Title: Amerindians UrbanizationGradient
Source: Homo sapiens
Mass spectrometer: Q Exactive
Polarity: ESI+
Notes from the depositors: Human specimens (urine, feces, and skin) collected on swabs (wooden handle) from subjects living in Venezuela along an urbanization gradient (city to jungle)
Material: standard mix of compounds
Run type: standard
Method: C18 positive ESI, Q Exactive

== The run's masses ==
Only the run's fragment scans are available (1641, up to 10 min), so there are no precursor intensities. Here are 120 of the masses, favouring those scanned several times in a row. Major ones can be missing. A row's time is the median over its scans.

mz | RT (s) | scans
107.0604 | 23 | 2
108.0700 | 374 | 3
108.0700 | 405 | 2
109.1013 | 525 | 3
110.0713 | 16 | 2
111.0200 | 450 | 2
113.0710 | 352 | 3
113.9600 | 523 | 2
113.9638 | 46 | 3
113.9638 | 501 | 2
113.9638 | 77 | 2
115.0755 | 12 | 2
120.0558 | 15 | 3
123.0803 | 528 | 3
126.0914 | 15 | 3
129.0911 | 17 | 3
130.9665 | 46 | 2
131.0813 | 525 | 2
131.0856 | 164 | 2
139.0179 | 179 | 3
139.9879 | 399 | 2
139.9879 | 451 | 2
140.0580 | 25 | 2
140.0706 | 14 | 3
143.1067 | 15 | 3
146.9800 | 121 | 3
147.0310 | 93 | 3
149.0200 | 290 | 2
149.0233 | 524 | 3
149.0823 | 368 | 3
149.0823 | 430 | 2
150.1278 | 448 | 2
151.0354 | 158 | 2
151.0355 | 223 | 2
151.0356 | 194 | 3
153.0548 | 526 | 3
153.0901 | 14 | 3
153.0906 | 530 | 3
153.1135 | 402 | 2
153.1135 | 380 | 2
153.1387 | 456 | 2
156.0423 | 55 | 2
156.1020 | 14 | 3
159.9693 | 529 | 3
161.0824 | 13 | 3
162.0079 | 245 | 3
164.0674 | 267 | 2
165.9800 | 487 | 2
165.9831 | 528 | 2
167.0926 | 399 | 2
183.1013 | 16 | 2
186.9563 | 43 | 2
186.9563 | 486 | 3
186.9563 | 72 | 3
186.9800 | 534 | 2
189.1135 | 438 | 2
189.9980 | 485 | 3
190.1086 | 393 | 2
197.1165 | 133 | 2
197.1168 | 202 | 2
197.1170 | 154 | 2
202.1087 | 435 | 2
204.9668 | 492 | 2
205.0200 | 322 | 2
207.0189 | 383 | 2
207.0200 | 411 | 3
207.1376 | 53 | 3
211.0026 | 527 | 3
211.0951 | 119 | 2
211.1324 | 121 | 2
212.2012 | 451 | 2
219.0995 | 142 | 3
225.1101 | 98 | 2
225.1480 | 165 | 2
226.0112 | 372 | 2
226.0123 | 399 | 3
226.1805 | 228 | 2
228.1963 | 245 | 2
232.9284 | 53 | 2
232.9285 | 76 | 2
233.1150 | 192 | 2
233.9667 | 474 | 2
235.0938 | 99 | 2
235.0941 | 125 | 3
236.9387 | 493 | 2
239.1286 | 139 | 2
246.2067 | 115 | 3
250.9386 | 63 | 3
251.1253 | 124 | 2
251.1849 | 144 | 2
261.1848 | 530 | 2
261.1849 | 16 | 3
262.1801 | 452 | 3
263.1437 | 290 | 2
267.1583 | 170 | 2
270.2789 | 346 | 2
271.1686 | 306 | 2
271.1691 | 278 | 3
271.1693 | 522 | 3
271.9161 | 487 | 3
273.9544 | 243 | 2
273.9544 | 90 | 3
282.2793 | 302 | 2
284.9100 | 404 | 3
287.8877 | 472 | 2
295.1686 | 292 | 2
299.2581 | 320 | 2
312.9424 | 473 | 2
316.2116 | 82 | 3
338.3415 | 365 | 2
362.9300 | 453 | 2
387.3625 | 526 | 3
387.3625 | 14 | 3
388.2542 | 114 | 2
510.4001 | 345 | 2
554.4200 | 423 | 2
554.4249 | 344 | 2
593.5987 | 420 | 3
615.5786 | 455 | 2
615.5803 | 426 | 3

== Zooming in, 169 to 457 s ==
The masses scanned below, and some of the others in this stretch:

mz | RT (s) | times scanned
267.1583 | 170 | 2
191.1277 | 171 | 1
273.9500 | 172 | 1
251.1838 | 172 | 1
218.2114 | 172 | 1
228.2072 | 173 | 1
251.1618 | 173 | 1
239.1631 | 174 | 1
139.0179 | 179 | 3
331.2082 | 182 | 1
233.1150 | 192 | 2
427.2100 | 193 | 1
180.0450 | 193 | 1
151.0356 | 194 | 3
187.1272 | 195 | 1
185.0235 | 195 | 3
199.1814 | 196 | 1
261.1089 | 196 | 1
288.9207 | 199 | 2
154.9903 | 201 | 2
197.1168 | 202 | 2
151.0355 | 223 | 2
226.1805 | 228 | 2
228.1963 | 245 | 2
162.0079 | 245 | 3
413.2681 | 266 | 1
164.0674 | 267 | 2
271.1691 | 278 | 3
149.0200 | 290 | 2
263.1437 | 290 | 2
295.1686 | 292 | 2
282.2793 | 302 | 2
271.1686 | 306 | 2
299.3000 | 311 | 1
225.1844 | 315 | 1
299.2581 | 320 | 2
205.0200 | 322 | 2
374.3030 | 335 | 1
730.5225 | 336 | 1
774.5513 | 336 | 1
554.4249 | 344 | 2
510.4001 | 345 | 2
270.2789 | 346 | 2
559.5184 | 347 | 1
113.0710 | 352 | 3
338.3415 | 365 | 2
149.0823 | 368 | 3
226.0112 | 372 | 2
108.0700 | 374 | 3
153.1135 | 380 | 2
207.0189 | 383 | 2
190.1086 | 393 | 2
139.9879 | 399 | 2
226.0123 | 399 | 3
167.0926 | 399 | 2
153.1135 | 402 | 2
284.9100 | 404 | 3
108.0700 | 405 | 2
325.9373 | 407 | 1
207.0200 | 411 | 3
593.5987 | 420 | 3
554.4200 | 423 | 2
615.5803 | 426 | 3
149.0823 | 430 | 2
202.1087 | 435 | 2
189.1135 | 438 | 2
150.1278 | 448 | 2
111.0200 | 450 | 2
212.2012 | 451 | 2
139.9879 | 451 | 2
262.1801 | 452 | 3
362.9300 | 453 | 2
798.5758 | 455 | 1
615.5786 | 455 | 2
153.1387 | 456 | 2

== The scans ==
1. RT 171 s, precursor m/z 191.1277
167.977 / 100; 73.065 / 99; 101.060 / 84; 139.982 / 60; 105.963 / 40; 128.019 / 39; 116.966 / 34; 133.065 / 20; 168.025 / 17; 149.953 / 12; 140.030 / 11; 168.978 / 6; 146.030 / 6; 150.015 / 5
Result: Likely formula C9H18O4 ([M+H]+, ion C9H19O4+). Some main peaks are unassigned, so the spectrum may be mixed.

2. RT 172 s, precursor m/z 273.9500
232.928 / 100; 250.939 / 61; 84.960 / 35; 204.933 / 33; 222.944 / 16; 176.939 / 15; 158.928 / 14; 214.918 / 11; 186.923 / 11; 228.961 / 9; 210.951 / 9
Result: Reads as inorganic or metal-containing ion. Confidence 0.80.

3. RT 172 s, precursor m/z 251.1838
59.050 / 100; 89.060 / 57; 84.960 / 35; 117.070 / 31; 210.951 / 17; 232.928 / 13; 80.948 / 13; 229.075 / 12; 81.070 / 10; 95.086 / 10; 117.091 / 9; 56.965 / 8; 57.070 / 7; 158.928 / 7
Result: Small ions: 117.091 C6H13O2+, 95.086 C7H11+, 89.060 C4H9O2+, 81.070 C6H9+, 57.070 C4H9+. Often a marker: 89.060 (polyethylene glycol unit); isomers are possible.

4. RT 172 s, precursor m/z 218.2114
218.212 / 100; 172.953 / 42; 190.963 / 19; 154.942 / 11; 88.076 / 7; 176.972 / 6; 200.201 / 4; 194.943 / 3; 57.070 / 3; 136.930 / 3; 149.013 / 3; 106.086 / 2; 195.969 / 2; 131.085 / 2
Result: The ion is C12H28NO2+.

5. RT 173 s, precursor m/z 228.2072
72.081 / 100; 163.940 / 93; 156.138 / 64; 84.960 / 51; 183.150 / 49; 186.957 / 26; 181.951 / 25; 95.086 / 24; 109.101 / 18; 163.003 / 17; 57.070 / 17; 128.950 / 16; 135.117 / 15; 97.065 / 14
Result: Ion formula probably C12H26N3O+. This scan alone may not settle the call. Confidence 0.90.
Annotated peaks: 57.070 C4H9+; 72.081 C4H10N+; 95.086 C7H11+; 97.065 C6H9O+; 109.101 C8H13+; 135.117 C10H15+; 156.138 C9H18NO+; 183.150 C10H19N2O+

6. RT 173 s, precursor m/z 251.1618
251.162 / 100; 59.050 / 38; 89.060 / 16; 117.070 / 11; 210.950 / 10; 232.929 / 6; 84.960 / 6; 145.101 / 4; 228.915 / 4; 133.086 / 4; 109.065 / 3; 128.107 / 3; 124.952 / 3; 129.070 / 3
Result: Small ions: 133.086 C6H13O3+, 128.107 C7H14NO+, 89.060 C4H9O2+, 59.050 C3H7O+. Often a marker: 89.060 (polyethylene glycol unit); isomers are possible.

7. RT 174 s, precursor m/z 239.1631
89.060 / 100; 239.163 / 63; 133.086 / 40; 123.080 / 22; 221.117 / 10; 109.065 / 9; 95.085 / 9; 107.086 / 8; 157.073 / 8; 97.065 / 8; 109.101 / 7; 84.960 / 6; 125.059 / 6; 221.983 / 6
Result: Small ions: 133.086 C6H13O3+, 123.080 C8H11O+, 109.101 C8H13+, 109.065 C7H9O+, 107.086 C8H11+, 97.065 C6H9O+, 95.085 C7H11+, 89.060 C4H9O2+. Often a marker: 133.086 (polyethylene glycol unit), 89.060 (polyethylene glycol unit); isomers are possible.

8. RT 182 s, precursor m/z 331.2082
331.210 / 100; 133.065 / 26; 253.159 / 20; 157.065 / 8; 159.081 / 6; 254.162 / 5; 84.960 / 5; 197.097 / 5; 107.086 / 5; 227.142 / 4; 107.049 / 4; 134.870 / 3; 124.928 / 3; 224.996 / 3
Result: Ion formula probably C15H32NaO6+. This ion alone may not settle the call.

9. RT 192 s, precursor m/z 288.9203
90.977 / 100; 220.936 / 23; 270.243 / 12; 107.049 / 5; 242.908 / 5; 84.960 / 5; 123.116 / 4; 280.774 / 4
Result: Reads as inorganic or metal-containing ion. This scan alone may not settle the call. Confidence 0.76.

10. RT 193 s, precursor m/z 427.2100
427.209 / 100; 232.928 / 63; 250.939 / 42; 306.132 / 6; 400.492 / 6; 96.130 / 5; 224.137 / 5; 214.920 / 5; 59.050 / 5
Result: Ion formula probably C20H36KO7+. This ion alone may not settle the call. Some main peaks are unassigned, so the spectrum may be mixed.

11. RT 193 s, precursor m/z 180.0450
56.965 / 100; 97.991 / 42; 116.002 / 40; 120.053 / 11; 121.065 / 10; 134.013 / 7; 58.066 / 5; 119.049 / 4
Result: Reads as calcium adduct ion (CaC6H10N3O+). Confidence 0.77.

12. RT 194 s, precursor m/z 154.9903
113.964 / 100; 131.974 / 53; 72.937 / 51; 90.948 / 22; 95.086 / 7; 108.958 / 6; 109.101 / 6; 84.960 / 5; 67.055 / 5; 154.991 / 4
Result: Reads as inorganic or metal-containing ion. Confidence 0.80.

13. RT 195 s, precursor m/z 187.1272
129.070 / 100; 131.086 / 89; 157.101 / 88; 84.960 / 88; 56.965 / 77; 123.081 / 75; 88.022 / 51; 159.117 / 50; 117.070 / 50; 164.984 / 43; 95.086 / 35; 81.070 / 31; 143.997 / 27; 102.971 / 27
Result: Small ions: 95.086 C7H11+, 81.070 C6H9+.

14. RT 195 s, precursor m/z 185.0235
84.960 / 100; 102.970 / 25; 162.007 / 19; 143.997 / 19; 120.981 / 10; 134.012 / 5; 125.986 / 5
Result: Reads as calcium adduct ion (CaC5H9N2O3+). Confidence 0.93.

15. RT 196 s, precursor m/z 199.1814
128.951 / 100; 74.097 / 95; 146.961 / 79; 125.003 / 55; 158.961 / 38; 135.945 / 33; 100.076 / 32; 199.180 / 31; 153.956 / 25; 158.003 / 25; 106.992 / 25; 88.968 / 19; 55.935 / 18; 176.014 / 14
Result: Ion formula probably C11H23N2O+. The call may need more than this one scan. Some main peaks are unassigned, so the spectrum may be mixed.

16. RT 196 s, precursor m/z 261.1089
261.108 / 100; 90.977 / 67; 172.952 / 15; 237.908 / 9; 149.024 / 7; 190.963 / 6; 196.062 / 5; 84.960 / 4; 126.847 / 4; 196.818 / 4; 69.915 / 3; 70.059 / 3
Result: Reads as inorganic or metal-containing ion. Confidence 0.80.

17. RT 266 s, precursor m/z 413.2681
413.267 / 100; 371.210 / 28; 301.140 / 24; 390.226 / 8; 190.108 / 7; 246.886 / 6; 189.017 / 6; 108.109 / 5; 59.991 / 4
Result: Ion formula probably C24H38NaO4+. This ion alone may not settle the call.

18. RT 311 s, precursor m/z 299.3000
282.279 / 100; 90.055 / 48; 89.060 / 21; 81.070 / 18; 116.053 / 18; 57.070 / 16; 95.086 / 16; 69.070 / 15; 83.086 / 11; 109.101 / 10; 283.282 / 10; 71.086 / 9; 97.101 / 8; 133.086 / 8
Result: Small ions: 97.101 C7H13+, 95.086 C7H11+, 90.055 C3H8NO2+, 89.060 C4H9O2+, 83.086 C6H11+, 81.070 C6H9+, 71.086 C5H11+, 69.070 C5H9+, 57.070 C4H9+. Often a marker: 89.060 (polyethylene glycol unit); isomers are possible.

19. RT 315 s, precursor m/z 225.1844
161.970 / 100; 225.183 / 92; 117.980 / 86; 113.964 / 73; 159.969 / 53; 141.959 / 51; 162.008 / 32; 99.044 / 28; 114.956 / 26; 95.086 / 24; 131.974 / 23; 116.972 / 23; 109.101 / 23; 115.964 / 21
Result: Small ions: 109.101 C8H13+, 99.044 C5H7O2+, 95.086 C7H11+.

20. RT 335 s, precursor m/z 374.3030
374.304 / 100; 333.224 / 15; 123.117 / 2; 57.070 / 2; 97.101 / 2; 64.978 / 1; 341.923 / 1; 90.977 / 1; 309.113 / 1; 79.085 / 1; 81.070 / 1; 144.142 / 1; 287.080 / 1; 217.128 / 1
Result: The ion is C22H41NNaO2+. This ion alone may not settle the call.

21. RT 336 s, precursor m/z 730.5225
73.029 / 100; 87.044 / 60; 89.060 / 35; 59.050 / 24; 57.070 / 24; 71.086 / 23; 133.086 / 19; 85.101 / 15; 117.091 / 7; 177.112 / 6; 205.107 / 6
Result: Small ions: 133.086 C6H13O3+, 117.091 C6H13O2+, 89.060 C4H9O2+, 87.044 C4H7O2+, 85.101 C6H13+, 73.029 C3H5O2+, 71.086 C5H11+, 59.050 C3H7O+, 57.070 C4H9+. Often a marker: 133.086 (polyethylene glycol unit), 89.060 (polyethylene glycol unit); isomers are possible. Formula candidates: C36H77NO11P+ 0.18.

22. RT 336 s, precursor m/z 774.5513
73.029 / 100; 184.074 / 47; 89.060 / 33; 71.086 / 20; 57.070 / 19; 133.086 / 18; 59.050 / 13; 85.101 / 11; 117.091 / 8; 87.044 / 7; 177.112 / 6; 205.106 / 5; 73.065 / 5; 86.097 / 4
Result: Small ions: 133.086 C6H13O3+, 117.091 C6H13O2+, 89.060 C4H9O2+, 87.044 C4H7O2+, 85.101 C6H13+, 73.065 C4H9O+, 73.029 C3H5O2+, 71.086 C5H11+, 59.050 C3H7O+, 57.070 C4H9+. Often a marker: 133.086 (polyethylene glycol unit), 89.060 (polyethylene glycol unit); isomers are possible.

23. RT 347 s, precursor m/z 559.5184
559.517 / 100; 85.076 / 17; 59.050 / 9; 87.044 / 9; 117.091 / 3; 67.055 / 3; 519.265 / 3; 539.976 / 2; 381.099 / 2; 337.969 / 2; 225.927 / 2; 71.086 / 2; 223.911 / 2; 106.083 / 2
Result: [M+Na]+ of C34H68N2O2; a weak lead is N-[2-(hexadecanoylamino)ethyl]hexadecanamide, CCCCCCCCCCCCCCCC(=O)NCCNC(=O)CCCCCCCCCCCCCCC or something close to it. Confidence 0.62. Likely class: Fatty Acyls. This ion alone may not settle the call.
Annotated peaks: 59.050 C3H7O+; 67.055 C5H7+; 71.086 C5H11+; 85.076 C4H9N2+; 87.044 C4H7O2+; 117.091 C6H13O2+; 559.517 C34H68N2NaO2+ (precursor)

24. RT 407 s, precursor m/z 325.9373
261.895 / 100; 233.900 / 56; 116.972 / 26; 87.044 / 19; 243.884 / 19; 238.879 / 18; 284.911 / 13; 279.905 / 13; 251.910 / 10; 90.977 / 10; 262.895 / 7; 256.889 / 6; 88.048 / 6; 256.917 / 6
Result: Reads as inorganic or metal-containing ion. Confidence 0.80.

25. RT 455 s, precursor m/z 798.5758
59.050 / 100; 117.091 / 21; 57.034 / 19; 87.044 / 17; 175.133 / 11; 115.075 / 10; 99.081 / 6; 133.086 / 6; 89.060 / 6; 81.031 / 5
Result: Small ions: 133.086 C6H13O3+, 117.091 C6H13O2+, 115.075 C6H11O2+, 99.081 C6H11O+, 89.060 C4H9O2+, 87.044 C4H7O2+, 59.050 C3H7O+, 57.034 C3H5O+.

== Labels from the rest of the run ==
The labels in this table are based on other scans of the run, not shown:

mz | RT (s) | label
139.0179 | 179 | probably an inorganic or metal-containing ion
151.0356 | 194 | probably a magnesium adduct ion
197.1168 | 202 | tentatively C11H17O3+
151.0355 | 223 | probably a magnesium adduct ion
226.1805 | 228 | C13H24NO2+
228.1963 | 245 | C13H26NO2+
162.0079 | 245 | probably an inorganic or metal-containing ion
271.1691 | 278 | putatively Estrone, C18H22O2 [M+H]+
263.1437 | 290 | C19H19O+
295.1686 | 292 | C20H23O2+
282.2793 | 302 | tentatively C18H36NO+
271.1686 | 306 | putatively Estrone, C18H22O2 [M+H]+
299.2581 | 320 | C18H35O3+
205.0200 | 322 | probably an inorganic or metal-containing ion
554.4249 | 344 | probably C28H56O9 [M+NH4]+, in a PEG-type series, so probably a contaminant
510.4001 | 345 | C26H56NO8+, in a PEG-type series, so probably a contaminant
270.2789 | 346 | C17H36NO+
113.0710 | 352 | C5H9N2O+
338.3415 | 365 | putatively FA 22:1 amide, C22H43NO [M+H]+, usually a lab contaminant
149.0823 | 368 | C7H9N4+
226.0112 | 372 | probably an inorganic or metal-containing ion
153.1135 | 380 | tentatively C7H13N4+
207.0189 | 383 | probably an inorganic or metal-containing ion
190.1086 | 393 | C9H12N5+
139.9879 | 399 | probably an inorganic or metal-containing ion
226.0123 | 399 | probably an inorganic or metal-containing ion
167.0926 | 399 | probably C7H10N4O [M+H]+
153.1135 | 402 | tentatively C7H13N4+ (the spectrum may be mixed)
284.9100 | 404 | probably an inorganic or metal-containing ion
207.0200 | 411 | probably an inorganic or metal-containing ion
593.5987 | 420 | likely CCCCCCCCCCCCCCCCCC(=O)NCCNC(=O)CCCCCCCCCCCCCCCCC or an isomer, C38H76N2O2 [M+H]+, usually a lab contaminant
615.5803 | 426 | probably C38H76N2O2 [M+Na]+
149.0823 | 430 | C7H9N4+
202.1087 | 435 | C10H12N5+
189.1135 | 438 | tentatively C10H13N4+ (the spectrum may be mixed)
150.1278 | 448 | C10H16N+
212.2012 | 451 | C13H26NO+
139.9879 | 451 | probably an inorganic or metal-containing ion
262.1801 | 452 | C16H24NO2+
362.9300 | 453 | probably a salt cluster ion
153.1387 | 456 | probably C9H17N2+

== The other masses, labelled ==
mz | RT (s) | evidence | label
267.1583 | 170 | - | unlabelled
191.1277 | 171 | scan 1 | probably C9H18O4 [M+H]+ (the spectrum may be mixed)
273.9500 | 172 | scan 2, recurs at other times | probably an inorganic or metal-containing ion (perhaps background, or a peak's tail)
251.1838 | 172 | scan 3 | unlabelled
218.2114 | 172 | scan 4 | probably C12H28NO2+
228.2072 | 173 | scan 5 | tentatively C12H26N3O+
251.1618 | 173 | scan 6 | unlabelled
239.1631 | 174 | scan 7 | unlabelled
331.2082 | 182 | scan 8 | tentatively C15H32NaO6+
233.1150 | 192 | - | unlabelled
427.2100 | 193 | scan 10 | tentatively C20H36KO7+ (the spectrum may be mixed)
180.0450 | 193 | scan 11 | probably a calcium adduct ion
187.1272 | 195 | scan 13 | unlabelled
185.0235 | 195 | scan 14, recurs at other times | probably a calcium adduct ion (perhaps background, or a peak's tail)
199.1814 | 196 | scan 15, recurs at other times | tentatively C11H23N2O+ (the spectrum may be mixed) (perhaps background, or a peak's tail)
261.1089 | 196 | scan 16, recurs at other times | probably an inorganic or metal-containing ion (perhaps background, or a peak's tail)
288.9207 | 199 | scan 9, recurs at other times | probably an inorganic or metal-containing ion (perhaps background, or a peak's tail)
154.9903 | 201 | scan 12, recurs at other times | probably an inorganic or metal-containing ion (perhaps background, or a peak's tail)
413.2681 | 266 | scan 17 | tentatively C24H38NaO4+
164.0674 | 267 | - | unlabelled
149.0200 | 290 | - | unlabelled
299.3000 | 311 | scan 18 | unlabelled
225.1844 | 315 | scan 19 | unlabelled
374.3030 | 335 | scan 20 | probably C22H41NNaO2+
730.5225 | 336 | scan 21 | unlabelled
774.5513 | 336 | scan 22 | unlabelled
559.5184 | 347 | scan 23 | tentatively N-[2-(hexadecanoylamino)ethyl]hexadecanamide or an isomer, C34H68N2O2 [M+Na]+, usually a lab contaminant
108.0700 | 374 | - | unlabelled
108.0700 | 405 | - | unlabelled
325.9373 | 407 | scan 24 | probably an inorganic or metal-containing ion
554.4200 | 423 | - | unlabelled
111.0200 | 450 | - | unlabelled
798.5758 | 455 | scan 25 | unlabelled
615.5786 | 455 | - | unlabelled